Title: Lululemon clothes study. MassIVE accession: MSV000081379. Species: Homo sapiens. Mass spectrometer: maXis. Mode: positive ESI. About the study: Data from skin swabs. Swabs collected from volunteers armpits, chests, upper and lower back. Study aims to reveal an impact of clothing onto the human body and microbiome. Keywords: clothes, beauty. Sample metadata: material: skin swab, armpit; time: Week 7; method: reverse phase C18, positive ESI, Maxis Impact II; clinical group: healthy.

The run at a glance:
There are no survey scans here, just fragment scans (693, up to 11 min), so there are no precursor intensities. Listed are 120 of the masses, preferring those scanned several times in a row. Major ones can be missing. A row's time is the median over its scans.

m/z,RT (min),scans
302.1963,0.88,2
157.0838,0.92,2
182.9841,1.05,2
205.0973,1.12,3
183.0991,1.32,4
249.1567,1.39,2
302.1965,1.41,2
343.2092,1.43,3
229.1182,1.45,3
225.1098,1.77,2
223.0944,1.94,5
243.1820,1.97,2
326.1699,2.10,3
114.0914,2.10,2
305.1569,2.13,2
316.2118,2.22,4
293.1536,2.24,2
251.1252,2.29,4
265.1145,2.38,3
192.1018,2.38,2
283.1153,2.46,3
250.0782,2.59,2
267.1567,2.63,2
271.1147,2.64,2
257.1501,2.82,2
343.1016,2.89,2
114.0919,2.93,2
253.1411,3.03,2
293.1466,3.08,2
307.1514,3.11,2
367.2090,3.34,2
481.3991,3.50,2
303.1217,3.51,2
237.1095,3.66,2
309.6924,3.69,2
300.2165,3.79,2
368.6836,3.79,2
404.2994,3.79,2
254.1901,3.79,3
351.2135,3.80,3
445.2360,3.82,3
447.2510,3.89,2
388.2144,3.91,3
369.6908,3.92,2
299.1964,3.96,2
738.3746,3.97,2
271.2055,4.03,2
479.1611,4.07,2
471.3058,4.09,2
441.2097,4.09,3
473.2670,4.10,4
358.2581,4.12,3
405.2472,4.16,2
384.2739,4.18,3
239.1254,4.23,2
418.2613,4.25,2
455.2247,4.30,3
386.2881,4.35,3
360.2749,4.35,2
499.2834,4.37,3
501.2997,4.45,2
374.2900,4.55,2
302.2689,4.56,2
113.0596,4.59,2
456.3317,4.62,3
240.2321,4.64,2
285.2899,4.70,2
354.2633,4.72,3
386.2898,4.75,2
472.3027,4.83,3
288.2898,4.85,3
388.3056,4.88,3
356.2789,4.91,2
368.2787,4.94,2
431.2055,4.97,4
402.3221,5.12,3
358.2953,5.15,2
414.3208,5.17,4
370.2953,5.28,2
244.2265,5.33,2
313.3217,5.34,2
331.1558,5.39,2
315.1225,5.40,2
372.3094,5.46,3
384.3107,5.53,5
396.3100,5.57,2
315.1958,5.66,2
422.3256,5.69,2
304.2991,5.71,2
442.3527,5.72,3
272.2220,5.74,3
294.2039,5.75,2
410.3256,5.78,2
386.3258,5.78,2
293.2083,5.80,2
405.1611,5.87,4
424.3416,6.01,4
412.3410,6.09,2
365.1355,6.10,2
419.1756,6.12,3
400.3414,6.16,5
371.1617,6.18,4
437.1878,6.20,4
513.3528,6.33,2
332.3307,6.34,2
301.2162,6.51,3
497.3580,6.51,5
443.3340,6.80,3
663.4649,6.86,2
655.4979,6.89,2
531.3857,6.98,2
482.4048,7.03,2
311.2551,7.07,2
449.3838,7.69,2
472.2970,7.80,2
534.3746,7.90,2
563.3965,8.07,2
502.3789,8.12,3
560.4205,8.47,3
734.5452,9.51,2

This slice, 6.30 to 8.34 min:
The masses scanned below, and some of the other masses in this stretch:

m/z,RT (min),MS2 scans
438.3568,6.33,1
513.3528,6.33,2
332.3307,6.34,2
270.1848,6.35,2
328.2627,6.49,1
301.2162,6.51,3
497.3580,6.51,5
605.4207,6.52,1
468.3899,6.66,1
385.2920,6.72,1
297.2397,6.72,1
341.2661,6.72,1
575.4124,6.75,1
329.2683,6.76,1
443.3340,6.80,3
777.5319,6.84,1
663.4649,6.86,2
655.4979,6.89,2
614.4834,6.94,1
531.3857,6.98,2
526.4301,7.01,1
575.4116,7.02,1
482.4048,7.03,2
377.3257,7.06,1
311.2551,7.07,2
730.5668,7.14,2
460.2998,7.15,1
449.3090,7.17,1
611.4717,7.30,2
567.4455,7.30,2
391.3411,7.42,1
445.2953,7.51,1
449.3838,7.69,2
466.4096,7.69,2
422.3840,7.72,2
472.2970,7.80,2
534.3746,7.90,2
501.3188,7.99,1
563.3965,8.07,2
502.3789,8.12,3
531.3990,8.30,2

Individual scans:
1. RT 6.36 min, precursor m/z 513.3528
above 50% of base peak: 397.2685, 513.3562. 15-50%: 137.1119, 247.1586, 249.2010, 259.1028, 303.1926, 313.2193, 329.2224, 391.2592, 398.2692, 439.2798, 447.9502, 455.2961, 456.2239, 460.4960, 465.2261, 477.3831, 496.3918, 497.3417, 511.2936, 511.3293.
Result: Unassigned.

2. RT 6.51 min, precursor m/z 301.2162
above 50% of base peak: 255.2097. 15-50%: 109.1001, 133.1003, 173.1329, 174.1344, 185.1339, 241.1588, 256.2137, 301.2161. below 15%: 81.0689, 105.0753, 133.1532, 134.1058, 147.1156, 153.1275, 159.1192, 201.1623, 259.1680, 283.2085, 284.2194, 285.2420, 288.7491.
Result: Composition C20H29O2+; not identified further. Class: Prenol lipids.
Peaks:
- m/z 301.2161 precursor
- m/z 283.2085 C20H27O+ (H2O lost)
- m/z 259.1680 C17H23O2+ (C3H6 lost)
- m/z 255.2097 C19H27+ (CH2O2 lost)
- m/z 241.1588 C17H21O+ (C3H8O lost)
- m/z 201.1623 C15H21+
- m/z 185.1339 C14H17+
- m/z 173.1329 C13H17+
- m/z 153.1275 C10H17O+
- m/z 147.1156 C11H15+
- m/z 133.1003 C10H13+
- m/z 109.1001 C8H13+
- m/z 81.0689 C6H9+

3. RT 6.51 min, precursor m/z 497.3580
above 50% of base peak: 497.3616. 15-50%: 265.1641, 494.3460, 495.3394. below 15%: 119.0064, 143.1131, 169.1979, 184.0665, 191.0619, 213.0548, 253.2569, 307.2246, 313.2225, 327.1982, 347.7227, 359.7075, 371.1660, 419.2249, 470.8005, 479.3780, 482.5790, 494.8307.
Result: Unassigned.

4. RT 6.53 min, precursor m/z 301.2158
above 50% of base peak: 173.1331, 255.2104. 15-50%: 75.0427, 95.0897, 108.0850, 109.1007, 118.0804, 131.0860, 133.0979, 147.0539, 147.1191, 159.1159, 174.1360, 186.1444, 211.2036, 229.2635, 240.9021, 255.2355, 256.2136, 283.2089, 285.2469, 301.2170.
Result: Composition C20H29O2+; not identified further. Much of the strong signal is not assigned to this ion.

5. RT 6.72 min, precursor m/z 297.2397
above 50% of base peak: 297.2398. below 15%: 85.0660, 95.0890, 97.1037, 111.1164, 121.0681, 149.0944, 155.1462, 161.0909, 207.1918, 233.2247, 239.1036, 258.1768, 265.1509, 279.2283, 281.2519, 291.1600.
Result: Tentative composition C16H34NaO3+. Another ion of the same compound would help confirm this.

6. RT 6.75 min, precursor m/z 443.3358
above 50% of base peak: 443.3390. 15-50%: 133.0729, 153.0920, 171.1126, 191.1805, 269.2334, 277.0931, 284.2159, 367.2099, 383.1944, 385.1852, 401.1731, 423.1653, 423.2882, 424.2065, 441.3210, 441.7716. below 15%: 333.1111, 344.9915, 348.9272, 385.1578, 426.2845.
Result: Tentative composition C23H48NaO6+. Another ion of the same compound would help confirm this. Much of the strong signal is not assigned to this ion.

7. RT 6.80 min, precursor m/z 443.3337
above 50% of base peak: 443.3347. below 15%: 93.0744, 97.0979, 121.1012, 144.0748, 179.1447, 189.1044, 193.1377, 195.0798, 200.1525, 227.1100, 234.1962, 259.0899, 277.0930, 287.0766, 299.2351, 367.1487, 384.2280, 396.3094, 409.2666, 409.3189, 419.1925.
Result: Tentative composition C23H48NaO6+. Another ion of the same compound would help confirm this.

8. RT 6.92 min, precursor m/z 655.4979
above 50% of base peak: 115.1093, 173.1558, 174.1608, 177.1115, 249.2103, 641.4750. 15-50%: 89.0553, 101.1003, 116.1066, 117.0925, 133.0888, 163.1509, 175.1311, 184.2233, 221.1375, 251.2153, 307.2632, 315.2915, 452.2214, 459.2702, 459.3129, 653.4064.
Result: Composition C34H71O11+; not identified further. A better scan would help confirm this. Much of the strong signal is not assigned to this ion.

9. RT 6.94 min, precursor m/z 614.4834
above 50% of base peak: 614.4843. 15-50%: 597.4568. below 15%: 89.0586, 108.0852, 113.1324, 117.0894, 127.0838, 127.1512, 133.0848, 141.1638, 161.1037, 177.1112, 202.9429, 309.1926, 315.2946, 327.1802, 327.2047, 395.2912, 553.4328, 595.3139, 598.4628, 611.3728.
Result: Tentative composition C31H68NO10+.
Candidates for C31H64O10 [M+NH4]+, with the chance of each:
- 0.20 CCCCCCCCCCCCCOCCOCCOCCOCCOCCOCCOCCOCCOCCO
- 0.04 CC(C)CCCCCCCCCCOCCOCCOCCOCCOCCOCCOCCOCCOCCO
- 0.76 none of these
Peaks:
- m/z 614.4843 precursor
- m/z 597.4568 C31H65O10+ (NH3 lost)
- m/z 553.4328 C29H61O9+ (C2H7NO lost)
- m/z 327.1802 C17H27O6+
- m/z 309.1926 C14H29O7+
- m/z 177.1112 C8H17O4+
- m/z 141.1638 C10H21+
- m/z 133.0848 C6H13O3+
- m/z 117.0894 C6H13O2+
- m/z 113.1324 C8H17+
- m/z 89.0586 C4H9O2+

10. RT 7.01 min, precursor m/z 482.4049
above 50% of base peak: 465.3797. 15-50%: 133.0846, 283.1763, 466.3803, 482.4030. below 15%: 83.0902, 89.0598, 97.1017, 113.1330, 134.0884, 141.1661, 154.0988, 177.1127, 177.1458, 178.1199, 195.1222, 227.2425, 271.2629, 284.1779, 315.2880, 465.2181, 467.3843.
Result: Likely formula C25H52O7 ([M+NH4]+, ion C25H56NO7+). Class: Organooxygen compounds.
Candidates for C25H52O7 [M+NH4]+, with the chance of each:
- 0.33 CCCCCCCCCCCCCOCCOCCOCCOCCOCCOCCO
- 0.15 CC(C)CCCCCCCCCCOCCOCCOCCOCCOCCOCCO
- 0.52 none of these
Peaks:
- m/z 482.4030 precursor
- m/z 465.3797 C25H53O7+ (NH3 lost)
- m/z 283.1763 C12H27O7+
- m/z 195.1222 C8H19O5+
- m/z 113.1330 C8H17+

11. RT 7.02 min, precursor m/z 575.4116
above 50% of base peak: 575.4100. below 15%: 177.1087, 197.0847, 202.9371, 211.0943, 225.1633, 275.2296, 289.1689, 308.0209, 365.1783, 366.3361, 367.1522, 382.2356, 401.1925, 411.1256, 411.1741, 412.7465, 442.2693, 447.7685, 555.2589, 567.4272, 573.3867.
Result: Tentative composition C29H60NaO9+. Another ion of the same compound would help confirm this.

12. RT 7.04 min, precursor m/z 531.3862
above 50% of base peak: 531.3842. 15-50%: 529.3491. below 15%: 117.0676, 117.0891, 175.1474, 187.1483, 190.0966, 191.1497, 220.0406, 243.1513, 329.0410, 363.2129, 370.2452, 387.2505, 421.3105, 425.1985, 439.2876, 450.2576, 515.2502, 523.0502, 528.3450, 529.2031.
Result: Tentative composition C27H56NaO8+. Another ion of the same compound would help confirm this.

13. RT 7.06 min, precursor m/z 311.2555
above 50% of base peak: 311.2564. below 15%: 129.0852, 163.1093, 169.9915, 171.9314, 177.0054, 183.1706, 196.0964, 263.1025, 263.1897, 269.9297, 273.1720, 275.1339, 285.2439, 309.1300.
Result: Tentative composition C19H35O3+. A better scan would help confirm this.

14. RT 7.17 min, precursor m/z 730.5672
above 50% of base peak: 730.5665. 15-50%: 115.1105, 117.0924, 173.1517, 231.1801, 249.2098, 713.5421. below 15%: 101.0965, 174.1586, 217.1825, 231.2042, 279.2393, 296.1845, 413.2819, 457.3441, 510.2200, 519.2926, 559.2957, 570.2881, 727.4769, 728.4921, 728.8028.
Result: Tentative composition C37H80NO12+. A better scan would help confirm this.

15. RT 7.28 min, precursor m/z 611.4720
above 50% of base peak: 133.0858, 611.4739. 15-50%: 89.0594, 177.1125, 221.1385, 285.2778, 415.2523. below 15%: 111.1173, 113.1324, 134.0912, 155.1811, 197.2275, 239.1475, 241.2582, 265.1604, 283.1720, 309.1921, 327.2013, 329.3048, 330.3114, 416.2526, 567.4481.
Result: [M+H]+ of C32H66O10; a weak lead is CCCCCCCCCCCCCCOCCOCCOCCOCCOCCOCCOCCOCCOCCO or something close to it. Class: Organooxygen compounds.
Peaks:
- m/z 611.4739 precursor
- m/z 567.4481 C30H63O9+ (C2H4O lost)
- m/z 415.2523 C18H39O10+
- m/z 329.3048 C20H41O3+
- m/z 327.2013 C14H31O8+
- m/z 309.1921 C14H29O7+
- m/z 285.2778 C18H37O2+
- m/z 265.1604 C19H21O+
- m/z 239.1475 C10H23O6+
- m/z 221.1385 C10H21O5+
- m/z 197.2275 C14H29+
- m/z 177.1125 C8H17O4+
- m/z 155.1811 C11H23+
- m/z 133.0858 C6H13O3+
- m/z 113.1324 C8H17+
- m/z 111.1173 C8H15+
- m/z 89.0594 C4H9O2+

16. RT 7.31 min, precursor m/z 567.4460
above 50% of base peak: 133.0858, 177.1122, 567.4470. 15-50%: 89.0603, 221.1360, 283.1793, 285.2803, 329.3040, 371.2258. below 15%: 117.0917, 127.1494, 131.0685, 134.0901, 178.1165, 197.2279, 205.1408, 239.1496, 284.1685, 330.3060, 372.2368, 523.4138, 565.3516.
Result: Likely formula C30H62O9 ([M+H]+, ion C30H63O9+). Class: Organooxygen compounds.
Candidates for C30H62O9 [M+H]+, with the chance of each:
- 0.49 CCCCCCCCCCCCCCOCCOCCOCCOCCOCCOCCOCCOCCO
- 0.51 none of these
Peaks:
- m/z 567.4470 precursor
- m/z 371.2258 C16H35O9+
- m/z 329.3040 C20H41O3+
- m/z 285.2803 C18H37O2+
- m/z 239.1496 C10H23O6+
- m/z 221.1360 C10H21O5+
- m/z 197.2279 C14H29+
- m/z 177.1122 C8H17O4+
- m/z 133.0858 C6H13O3+
- m/z 131.0685 C6H11O3+
- m/z 127.1494 C9H19+
- m/z 117.0917 C6H13O2+
- m/z 89.0603 C4H9O2+

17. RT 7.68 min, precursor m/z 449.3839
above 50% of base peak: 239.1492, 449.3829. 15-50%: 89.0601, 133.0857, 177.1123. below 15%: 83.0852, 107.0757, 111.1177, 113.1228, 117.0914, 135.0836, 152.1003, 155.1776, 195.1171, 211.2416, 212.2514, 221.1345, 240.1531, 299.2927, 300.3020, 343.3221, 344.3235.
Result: Composition C25H53O6+; not identified further. Class: Organooxygen compounds.
Peaks:
- m/z 449.3829 precursor
- m/z 343.3221 C21H43O3+
- m/z 299.2927 C19H39O2+
- m/z 239.1492 C10H23O6+
- m/z 211.2416 C15H31+
- m/z 155.1776 C11H23+
- m/z 117.0914 C6H13O2+
- m/z 111.1177 C8H15+
- m/z 83.0852 C6H11+

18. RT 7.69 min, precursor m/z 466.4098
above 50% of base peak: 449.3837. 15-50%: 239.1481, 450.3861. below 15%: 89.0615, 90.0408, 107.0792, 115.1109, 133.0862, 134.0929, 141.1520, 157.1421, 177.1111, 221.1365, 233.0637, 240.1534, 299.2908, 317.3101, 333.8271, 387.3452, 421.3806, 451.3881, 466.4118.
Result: [M+NH4]+ of C25H52O6; a weak lead is CCCCCCCCCCCCCCCOCCOCCOCCOCCOCCO or something close to it. Class: Organooxygen compounds.
Peaks:
- m/z 466.4118 precursor
- m/z 449.3837 C25H53O6+ (NH3 lost)
- m/z 239.1481 C10H23O6+

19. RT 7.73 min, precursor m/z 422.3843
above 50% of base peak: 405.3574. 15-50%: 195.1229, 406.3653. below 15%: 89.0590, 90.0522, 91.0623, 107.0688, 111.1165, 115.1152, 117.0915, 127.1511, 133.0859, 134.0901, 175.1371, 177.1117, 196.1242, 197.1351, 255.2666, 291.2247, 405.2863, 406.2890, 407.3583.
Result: [M+NH4]+ of C23H48O5; a weak lead is 2-[2-[2-(2-pentadecoxyethoxy)ethoxy]ethoxy]ethanol, CCCCCCCCCCCCCCCOCCOCCOCCOCCO or something close to it. Class: Organooxygen compounds.
Peaks:
- m/z 405.3574 C23H49O5+ (NH3 lost)
- m/z 195.1229 C8H19O5+
- m/z 117.0915 C6H13O2+
- m/z 111.1165 C8H15+
- m/z 107.0688 C4H11O3+

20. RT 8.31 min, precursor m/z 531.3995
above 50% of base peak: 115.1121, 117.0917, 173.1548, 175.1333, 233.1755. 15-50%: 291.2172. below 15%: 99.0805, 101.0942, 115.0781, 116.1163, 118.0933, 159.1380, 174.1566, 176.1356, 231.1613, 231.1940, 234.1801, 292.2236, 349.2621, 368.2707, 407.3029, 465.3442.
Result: Ranked ion formulas (unconfirmed): C28H55N2O7+, score 0.15.

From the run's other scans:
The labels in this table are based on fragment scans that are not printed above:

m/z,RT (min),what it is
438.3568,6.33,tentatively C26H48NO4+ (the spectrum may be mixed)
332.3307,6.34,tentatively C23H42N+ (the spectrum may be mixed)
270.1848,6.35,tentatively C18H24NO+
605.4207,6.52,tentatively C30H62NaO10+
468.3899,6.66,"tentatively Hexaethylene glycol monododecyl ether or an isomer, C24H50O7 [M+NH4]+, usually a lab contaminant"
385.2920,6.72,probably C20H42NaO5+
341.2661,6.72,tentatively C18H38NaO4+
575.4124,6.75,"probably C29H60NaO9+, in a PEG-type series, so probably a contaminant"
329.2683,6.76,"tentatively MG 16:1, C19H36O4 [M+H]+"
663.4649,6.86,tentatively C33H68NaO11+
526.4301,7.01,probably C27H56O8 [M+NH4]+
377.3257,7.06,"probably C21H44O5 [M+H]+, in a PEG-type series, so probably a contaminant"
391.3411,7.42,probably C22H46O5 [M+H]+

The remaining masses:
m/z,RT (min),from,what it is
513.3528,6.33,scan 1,unassigned
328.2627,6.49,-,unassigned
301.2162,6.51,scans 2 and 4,C20H29O2+
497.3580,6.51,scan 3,unassigned
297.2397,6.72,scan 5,tentatively C16H34NaO3+
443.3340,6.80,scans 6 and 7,"tentatively C23H48NaO6+ (the spectrum may be mixed), in a PEG-type series, so probably a contaminant"
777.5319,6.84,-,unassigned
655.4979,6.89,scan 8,probably C34H71O11+ (the spectrum may be mixed)
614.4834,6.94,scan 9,tentatively C31H68NO10+
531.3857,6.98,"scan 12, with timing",probably [M+Na]+ of the molecule that gives 526.4301 (C27H56O8)
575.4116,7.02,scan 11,"tentatively C29H60NaO9+, in a PEG-type series, so probably a contaminant"
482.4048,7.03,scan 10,probably C25H52O7 [M+NH4]+
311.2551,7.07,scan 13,tentatively C19H35O3+
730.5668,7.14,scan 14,tentatively C37H80NO12+
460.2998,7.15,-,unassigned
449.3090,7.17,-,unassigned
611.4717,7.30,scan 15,"tentatively CCCCCCCCCCCCCCOCCOCCOCCOCCOCCOCCOCCOCCOCCO or an isomer, C32H66O10 [M+H]+, usually a lab contaminant"
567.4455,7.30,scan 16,probably C30H62O9 [M+H]+
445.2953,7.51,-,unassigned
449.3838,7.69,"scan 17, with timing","probably [M+H]+ of the molecule that gives 466.4096 (tentatively CCCCCCCCCCCCCCCOCCOCCOCCOCCOCCO or an isomer), usually a lab contaminant"
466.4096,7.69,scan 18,"tentatively CCCCCCCCCCCCCCCOCCOCCOCCOCCOCCO or an isomer, C25H52O6 [M+NH4]+, usually a lab contaminant"
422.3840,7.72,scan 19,"tentatively 2-[2-[2-(2-pentadecoxyethoxy)ethoxy]ethoxy]ethanol or an isomer, C23H48O5 [M+NH4]+, usually a lab contaminant"
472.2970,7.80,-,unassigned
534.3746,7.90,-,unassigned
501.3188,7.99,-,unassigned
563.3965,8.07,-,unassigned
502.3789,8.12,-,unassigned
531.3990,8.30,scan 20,unassigned

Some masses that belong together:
- At 7.01 min, 2 masses probably come from one molecule, C27H56O8: 526.4301 [M+NH4]+ and 531.3857 [M+Na]+.
- At 7.69 min, 2 masses probably come from one molecule, tentatively CCCCCCCCCCCCCCCOCCOCCOCCOCCOCCO or an isomer (C25H52O6), usually a lab contaminant: 466.4096 [M+NH4]+ and 449.3838 [M+H]+.